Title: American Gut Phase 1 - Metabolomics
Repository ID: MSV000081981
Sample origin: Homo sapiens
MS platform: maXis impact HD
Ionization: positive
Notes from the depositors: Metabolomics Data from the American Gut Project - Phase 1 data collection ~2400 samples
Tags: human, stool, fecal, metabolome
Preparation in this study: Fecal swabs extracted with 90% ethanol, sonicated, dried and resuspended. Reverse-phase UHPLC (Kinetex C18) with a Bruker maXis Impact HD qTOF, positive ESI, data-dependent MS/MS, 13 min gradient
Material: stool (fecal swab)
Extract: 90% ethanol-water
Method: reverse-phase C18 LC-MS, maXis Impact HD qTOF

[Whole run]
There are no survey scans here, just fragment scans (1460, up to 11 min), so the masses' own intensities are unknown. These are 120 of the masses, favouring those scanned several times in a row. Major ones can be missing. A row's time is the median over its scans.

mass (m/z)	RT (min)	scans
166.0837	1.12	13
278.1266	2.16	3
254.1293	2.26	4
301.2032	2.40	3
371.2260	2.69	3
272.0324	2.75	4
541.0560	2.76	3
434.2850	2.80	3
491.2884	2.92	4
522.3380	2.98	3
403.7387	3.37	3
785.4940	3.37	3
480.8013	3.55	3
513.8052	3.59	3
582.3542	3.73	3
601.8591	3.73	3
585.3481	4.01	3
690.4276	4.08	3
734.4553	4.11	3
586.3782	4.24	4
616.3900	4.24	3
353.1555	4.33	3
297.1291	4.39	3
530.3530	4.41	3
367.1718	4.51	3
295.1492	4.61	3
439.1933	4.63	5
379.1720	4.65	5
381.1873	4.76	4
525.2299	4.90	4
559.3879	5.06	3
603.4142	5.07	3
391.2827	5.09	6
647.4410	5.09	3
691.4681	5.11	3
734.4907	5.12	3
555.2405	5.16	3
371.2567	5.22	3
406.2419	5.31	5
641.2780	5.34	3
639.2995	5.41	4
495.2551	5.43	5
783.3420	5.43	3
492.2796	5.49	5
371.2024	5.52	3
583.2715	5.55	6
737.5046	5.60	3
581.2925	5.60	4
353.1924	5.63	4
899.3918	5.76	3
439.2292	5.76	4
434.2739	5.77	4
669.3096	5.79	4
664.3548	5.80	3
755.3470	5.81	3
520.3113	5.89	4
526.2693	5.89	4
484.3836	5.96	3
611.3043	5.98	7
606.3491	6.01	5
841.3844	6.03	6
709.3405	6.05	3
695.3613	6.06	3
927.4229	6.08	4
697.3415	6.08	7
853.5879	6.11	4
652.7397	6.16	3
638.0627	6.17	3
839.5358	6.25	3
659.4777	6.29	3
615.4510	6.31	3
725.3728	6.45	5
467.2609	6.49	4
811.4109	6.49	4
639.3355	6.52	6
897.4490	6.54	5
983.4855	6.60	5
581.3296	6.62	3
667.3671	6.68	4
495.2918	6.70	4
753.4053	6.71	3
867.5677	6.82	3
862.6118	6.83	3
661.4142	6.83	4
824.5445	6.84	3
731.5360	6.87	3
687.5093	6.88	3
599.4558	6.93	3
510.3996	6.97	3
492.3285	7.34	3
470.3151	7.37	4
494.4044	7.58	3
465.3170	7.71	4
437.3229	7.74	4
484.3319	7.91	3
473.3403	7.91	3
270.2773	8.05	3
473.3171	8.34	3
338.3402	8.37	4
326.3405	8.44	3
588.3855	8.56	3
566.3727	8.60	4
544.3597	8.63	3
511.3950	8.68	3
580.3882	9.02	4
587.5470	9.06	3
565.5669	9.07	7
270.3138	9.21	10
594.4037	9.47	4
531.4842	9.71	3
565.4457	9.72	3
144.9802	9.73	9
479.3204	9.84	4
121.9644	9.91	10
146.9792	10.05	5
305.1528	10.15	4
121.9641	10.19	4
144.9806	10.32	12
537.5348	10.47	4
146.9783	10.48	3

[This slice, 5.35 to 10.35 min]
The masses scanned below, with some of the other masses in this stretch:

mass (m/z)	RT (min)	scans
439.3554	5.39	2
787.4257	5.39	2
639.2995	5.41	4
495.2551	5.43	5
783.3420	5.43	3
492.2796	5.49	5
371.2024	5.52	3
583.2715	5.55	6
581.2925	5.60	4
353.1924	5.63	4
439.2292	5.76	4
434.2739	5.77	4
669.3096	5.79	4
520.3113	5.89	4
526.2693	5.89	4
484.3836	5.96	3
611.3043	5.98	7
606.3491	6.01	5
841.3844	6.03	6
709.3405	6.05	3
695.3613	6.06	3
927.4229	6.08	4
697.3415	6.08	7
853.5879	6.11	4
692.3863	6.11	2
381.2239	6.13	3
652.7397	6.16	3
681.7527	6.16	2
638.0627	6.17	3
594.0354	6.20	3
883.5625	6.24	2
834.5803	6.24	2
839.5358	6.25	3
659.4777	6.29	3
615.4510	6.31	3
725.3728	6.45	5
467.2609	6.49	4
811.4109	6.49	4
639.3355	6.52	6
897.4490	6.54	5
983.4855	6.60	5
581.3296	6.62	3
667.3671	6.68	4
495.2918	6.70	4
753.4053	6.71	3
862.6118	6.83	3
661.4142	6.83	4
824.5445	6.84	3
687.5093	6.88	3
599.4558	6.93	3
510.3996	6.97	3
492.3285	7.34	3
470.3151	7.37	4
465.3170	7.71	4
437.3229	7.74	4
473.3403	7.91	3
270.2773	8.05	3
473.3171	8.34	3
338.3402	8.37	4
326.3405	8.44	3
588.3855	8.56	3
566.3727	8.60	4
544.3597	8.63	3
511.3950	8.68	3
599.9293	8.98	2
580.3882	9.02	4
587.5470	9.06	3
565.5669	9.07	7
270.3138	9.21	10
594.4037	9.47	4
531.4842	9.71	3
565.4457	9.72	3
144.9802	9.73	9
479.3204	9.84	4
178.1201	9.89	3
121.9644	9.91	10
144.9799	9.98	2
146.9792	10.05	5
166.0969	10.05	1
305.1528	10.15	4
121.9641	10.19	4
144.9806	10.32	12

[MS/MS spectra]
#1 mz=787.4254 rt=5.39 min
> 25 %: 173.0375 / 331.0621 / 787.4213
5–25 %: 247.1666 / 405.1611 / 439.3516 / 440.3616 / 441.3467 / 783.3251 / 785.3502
[M+Na]+ of C41H64O13; a weak lead is Momordin Ic, CC1(C)CCC2(C(=O)O)CCC3(C)C(=CCC4C5(C)CCC(OC6OC(C(=O)O)C(O)C(OC7OCC(O)C(O)C7O)C6O)C(C)(C)C5CCC43C)C2C1 or something close to it. (p = 0.57).
Peaks:
  247.1666: C14H24NaO2+
  331.0621: C11H16NaO10+
  439.3516: C28H48NaO2+
  787.4213: precursor
Ranked candidates for C41H64O13 [M+Na]+:
  Momordin Ic, CC1(C)CCC2(C(=O)O)CCC3(C)C(=CCC4C5(C)CCC(OC6OC(C(=O)O)C(O)C(OC7OCC(O)C(O)C7O)C6O)C(C)(C)C5CCC43C)C2C1 (0.21)
  Scoparianoside C, CC1(C)CCC2(C(=O)O)CCC3(C)C(=C2C1)CCC1C2(C)CCC(OC4OC(C(=O)O)C(O)C(OC5OCC(O)C(O)C5O)C4O)C(C)(C)C2CCC13C (0.04)
  Narcissiflorine, CC1(C)CCC2(C(=O)O)CCC3(C)C(=CCC4C5(C)CCC(OC6OC(C(=O)O)C(OC7OC(CO)C(O)C7O)C(O)C6O)C(C)(C)C5CCC43C)C2C1 (0.03)
  other (0.72)

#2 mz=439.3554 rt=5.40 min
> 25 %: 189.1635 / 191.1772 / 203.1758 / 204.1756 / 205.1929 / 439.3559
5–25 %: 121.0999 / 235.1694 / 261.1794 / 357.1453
Tentative composition C30H47O2+. Some main peaks are unassigned, so the spectrum may be mixed.

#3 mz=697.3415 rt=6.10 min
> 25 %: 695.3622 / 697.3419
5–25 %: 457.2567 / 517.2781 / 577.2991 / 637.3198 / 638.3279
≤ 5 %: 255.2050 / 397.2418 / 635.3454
Tentative composition C33H54NaO14+. A better scan would help confirm this. (p = 0.74).
Peaks:
  397.2418: C18H37O9+
  457.2567: C25H38NaO6+
  517.2781: C27H42NaO8+
  697.3419: precursor

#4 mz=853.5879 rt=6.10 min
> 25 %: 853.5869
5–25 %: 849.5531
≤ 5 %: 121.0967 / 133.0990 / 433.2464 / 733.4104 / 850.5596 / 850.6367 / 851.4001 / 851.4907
Tentative composition C42H86NaO15+. Another ion of the same compound would help confirm this.

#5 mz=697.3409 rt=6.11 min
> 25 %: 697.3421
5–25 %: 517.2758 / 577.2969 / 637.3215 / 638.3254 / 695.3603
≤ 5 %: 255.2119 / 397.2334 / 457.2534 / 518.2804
Tentative composition C33H54NaO14+. A better scan would help confirm this. (p = 0.75).
Peaks:
  397.2334: C23H34NaO4+
  457.2534: C25H38NaO6+
  517.2758: C27H42NaO8+
  697.3421: precursor

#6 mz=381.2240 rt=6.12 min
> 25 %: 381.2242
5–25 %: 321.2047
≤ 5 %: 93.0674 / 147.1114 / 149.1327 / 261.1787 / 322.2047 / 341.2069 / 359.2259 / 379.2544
Tentative composition C19H34NaO6+. A better scan would help confirm this.

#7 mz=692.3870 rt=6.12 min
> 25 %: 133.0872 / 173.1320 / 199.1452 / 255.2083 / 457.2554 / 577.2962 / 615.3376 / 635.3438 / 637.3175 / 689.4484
Tentative composition C33H58NO14+. A better scan would help confirm this.

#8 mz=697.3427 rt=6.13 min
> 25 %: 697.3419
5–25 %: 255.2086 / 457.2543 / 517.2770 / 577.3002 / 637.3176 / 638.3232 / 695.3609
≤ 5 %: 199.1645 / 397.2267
Tentative composition C33H54NaO14+. A better scan would help confirm this. (p = 0.73).
Peaks:
  457.2543: C25H38NaO6+
  517.2770: C27H42NaO8+
  637.3176: C31H50NaO12+
  638.3232: C31H51NaO12+•
  697.3419: precursor

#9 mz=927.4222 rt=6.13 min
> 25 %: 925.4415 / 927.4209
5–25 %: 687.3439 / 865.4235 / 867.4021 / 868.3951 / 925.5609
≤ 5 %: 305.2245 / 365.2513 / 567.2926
Tentative composition C43H68NaO20+. A better scan would help confirm this.

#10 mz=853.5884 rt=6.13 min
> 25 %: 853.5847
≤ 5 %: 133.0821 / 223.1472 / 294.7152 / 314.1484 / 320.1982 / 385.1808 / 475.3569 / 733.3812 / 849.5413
Tentative composition C42H86NaO15+. Another ion of the same compound would help confirm this.

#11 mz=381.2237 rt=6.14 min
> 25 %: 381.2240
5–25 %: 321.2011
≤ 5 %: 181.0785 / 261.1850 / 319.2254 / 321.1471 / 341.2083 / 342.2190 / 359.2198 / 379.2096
Tentative composition C19H34NaO6+. A better scan would help confirm this. (p = 0.87).
Peaks:
  261.1850: C17H25O2+
  319.2254: C18H32NaO3+
  321.2011: C17H30NaO4+
  381.2240: precursor

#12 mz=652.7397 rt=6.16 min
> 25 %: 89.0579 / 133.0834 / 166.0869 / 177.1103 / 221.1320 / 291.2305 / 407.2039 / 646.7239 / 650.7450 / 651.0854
Small ions: 166.0869 C9H12NO2+. Formula: undetermined. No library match.

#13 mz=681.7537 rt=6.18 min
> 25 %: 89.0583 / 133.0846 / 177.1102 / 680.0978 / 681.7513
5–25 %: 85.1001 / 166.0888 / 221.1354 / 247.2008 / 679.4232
Small ions: 85.1001 C6H13+. Formula: undetermined. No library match.

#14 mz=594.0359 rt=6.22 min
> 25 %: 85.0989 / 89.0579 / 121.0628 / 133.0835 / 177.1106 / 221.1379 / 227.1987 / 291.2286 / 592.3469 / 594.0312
Formula: undetermined. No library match.

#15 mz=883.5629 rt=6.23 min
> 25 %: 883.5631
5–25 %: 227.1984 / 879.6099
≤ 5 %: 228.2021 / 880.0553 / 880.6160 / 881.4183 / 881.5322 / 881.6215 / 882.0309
Tentative composition C42H84NaO17+. Another ion of the same compound would help confirm this.

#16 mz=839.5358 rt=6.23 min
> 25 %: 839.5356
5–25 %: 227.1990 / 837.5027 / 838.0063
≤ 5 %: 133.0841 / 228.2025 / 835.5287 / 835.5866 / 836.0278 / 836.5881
Tentative composition C40H80NaO16+.

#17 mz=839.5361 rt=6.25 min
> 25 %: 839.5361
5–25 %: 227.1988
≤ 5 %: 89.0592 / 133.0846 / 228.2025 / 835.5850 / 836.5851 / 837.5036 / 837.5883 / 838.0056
[M+Na]+ of C40H80O16; a weak lead is CCCCCCCCCCCC(=O)OCCOCCOCCOCCOCCOCCOCCOCCOCCOCCOCCOCCOCCOCCO or something close to it.

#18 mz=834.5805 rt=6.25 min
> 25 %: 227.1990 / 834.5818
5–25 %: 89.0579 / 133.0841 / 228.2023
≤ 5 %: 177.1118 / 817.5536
Appears at about the same time as scan 17, and together they fit one molecule, C40H80O16, as [M+Na]+ there and [M+NH4]+ here. [M+NH4]+ of C40H80O16; probably CCCCCCCCCCCC(=O)OCCOCCOCCOCCOCCOCCOCCOCCOCCOCCOCCOCCOCCOCCO or a near isomer. (p = 0.76).
Peaks:
  227.1990: C14H27O2+
  834.5818: precursor

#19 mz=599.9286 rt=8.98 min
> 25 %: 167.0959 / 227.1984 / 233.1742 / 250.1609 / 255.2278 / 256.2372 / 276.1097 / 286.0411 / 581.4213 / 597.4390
Formula: undetermined. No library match.

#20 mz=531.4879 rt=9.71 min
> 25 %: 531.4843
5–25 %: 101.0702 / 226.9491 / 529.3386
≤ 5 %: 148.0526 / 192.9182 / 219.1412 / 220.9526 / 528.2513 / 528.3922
Tentative composition C32H64N2NaO2+. Another ion of the same compound would help confirm this.

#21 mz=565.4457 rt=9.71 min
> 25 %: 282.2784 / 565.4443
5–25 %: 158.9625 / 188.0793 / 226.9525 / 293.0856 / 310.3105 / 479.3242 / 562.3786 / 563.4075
Tentative composition C32H62NaO6+. Another ion of the same compound would help confirm this.

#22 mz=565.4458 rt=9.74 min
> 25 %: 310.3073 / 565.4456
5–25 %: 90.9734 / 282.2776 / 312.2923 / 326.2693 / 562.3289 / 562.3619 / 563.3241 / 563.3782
Tentative composition C32H62NaO6+. Another ion of the same compound would help confirm this.

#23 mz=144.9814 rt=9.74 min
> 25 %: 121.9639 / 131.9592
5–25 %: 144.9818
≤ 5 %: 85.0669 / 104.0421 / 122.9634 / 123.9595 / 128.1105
Likely inorganic or metal-containing ion. (p = 0.80)

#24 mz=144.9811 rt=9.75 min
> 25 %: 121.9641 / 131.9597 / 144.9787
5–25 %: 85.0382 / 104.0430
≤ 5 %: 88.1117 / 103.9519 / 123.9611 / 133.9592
Likely inorganic or metal-containing ion. (p = 0.80)

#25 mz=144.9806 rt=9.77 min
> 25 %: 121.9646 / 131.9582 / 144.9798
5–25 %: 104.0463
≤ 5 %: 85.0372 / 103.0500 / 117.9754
Tentative composition C2H7ClO3P+. A better scan would help confirm this. Some main peaks are unassigned, so the spectrum may be mixed.

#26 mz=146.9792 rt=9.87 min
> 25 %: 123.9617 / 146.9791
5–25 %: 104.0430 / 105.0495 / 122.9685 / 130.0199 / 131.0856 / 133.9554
Likely inorganic or metal-containing ion. (p = 0.80)

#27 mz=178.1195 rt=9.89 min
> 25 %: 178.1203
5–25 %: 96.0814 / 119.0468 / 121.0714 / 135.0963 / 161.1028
Tentative composition C9H17NNaO+. A better scan would help confirm this.

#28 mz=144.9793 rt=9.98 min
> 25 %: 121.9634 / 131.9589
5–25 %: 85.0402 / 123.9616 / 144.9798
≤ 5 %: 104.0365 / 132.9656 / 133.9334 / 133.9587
Likely inorganic or metal-containing ion. (p = 0.80)

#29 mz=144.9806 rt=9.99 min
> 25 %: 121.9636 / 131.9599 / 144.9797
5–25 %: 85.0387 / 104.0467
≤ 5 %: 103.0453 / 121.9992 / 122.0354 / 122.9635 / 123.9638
Likely inorganic or metal-containing ion. (p = 0.80)

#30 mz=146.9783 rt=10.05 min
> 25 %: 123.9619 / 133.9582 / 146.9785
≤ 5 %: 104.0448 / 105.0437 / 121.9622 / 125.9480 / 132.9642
Likely inorganic or metal-containing ion. (p = 0.80)

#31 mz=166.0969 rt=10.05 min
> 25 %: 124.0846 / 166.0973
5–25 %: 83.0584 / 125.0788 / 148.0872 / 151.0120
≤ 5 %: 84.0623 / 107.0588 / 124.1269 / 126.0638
Composition C8H12N3O+; not identified further. A better scan would help confirm this.

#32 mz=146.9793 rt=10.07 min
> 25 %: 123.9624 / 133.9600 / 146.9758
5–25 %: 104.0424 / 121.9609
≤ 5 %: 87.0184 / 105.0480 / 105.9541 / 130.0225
Likely inorganic or metal-containing ion. (p = 0.80)

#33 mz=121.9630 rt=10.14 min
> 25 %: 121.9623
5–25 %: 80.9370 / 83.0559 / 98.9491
Likely inorganic or metal-containing ion. A better scan would help confirm this. (p = 0.72)

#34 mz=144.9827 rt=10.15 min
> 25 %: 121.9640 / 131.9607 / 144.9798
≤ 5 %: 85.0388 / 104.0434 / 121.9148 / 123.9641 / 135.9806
Likely inorganic or metal-containing ion. (p = 0.80)

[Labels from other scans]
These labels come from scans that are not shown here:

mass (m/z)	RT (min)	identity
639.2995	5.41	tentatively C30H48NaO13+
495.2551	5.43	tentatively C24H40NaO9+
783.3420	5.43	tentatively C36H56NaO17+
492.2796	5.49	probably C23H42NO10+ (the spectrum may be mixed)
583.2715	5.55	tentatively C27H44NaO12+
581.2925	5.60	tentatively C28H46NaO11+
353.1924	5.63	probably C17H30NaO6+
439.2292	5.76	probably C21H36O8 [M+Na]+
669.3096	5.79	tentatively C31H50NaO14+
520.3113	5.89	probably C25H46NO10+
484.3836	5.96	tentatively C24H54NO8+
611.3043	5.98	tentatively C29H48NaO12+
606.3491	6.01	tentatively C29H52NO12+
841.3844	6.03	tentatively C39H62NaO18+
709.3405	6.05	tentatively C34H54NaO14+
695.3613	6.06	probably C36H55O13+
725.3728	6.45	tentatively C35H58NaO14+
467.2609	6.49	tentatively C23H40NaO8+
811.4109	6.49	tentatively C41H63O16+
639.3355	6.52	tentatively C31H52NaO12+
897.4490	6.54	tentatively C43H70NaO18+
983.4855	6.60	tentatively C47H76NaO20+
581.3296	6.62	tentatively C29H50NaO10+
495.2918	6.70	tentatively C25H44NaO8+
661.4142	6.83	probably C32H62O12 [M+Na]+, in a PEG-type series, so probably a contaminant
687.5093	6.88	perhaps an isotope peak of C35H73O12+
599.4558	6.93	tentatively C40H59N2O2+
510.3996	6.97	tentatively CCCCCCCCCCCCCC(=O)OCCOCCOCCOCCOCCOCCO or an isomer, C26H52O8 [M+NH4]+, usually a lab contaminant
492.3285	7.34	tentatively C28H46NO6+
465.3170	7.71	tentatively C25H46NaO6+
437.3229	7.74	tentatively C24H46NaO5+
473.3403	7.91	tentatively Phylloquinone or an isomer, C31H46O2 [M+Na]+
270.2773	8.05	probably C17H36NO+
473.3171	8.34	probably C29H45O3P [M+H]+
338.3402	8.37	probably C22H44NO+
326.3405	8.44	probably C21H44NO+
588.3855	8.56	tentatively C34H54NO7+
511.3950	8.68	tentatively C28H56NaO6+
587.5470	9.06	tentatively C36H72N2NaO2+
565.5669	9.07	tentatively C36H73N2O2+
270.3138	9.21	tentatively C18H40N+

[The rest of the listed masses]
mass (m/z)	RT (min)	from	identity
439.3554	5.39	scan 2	tentatively C30H47O2+ (the spectrum may be mixed)
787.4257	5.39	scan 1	tentatively Momordin Ic or an isomer, C41H64O13 [M+Na]+
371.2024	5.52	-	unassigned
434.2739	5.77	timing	probably [M+NH4]+ of the molecule that gives 439.2292 (C21H36O8)
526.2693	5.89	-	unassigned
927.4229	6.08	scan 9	tentatively C43H68NaO20+
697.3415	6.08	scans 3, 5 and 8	tentatively C33H54NaO14+
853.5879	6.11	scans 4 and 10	tentatively C42H86NaO15+
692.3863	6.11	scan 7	tentatively C33H58NO14+
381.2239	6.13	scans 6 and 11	tentatively C19H34NaO6+
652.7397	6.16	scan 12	unassigned
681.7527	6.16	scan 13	unassigned
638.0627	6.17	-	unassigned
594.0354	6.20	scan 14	unassigned
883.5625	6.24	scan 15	tentatively C42H84NaO17+
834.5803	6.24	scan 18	likely CCCCCCCCCCCC(=O)OCCOCCOCCOCCOCCOCCOCCOCCOCCOCCOCCOCCOCCOCCO or an isomer, C40H80O16 [M+NH4]+, usually a lab contaminant
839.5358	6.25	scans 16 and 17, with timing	probably [M+Na]+ of the molecule that gives 834.5803 (C40H80O16), usually a lab contaminant
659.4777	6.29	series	probably an ethoxylated polymer, one of a series 44.026 Da apart in neutral mass
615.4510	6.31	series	probably an ethoxylated polymer, one of a series 44.026 Da apart in neutral mass
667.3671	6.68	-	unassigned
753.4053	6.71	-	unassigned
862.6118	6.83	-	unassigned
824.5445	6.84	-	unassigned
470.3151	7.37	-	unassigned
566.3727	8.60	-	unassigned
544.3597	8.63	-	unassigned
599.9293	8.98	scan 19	unassigned
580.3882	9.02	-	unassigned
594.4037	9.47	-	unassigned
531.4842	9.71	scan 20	tentatively C32H64N2NaO2+
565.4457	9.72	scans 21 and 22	tentatively C32H62NaO6+
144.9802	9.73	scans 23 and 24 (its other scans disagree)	probably an inorganic or metal-containing ion
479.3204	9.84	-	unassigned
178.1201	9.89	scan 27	tentatively C9H17NNaO+
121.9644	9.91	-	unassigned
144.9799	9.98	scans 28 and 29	probably an inorganic or metal-containing ion
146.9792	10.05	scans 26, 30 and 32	probably an inorganic or metal-containing ion
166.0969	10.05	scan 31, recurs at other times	probably C8H12N3O+ (perhaps background, or a peak's tail)
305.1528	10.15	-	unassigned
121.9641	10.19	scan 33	probably an inorganic or metal-containing ion
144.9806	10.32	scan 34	probably an inorganic or metal-containing ion

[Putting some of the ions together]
- At 5.76 min, 2 masses probably come from one molecule, C21H36O8: 439.2292 [M+Na]+ and 434.2739 [M+NH4]+.
- At 6.24 min, 2 masses probably come from one molecule, likely CCCCCCCCCCCC(=O)OCCOCCOCCOCCOCCOCCOCCOCCOCCOCCOCCOCCOCCOCCO or an isomer (C40H80O16), usually a lab contaminant: 834.5803 [M+NH4]+ and 839.5358 [M+Na]+.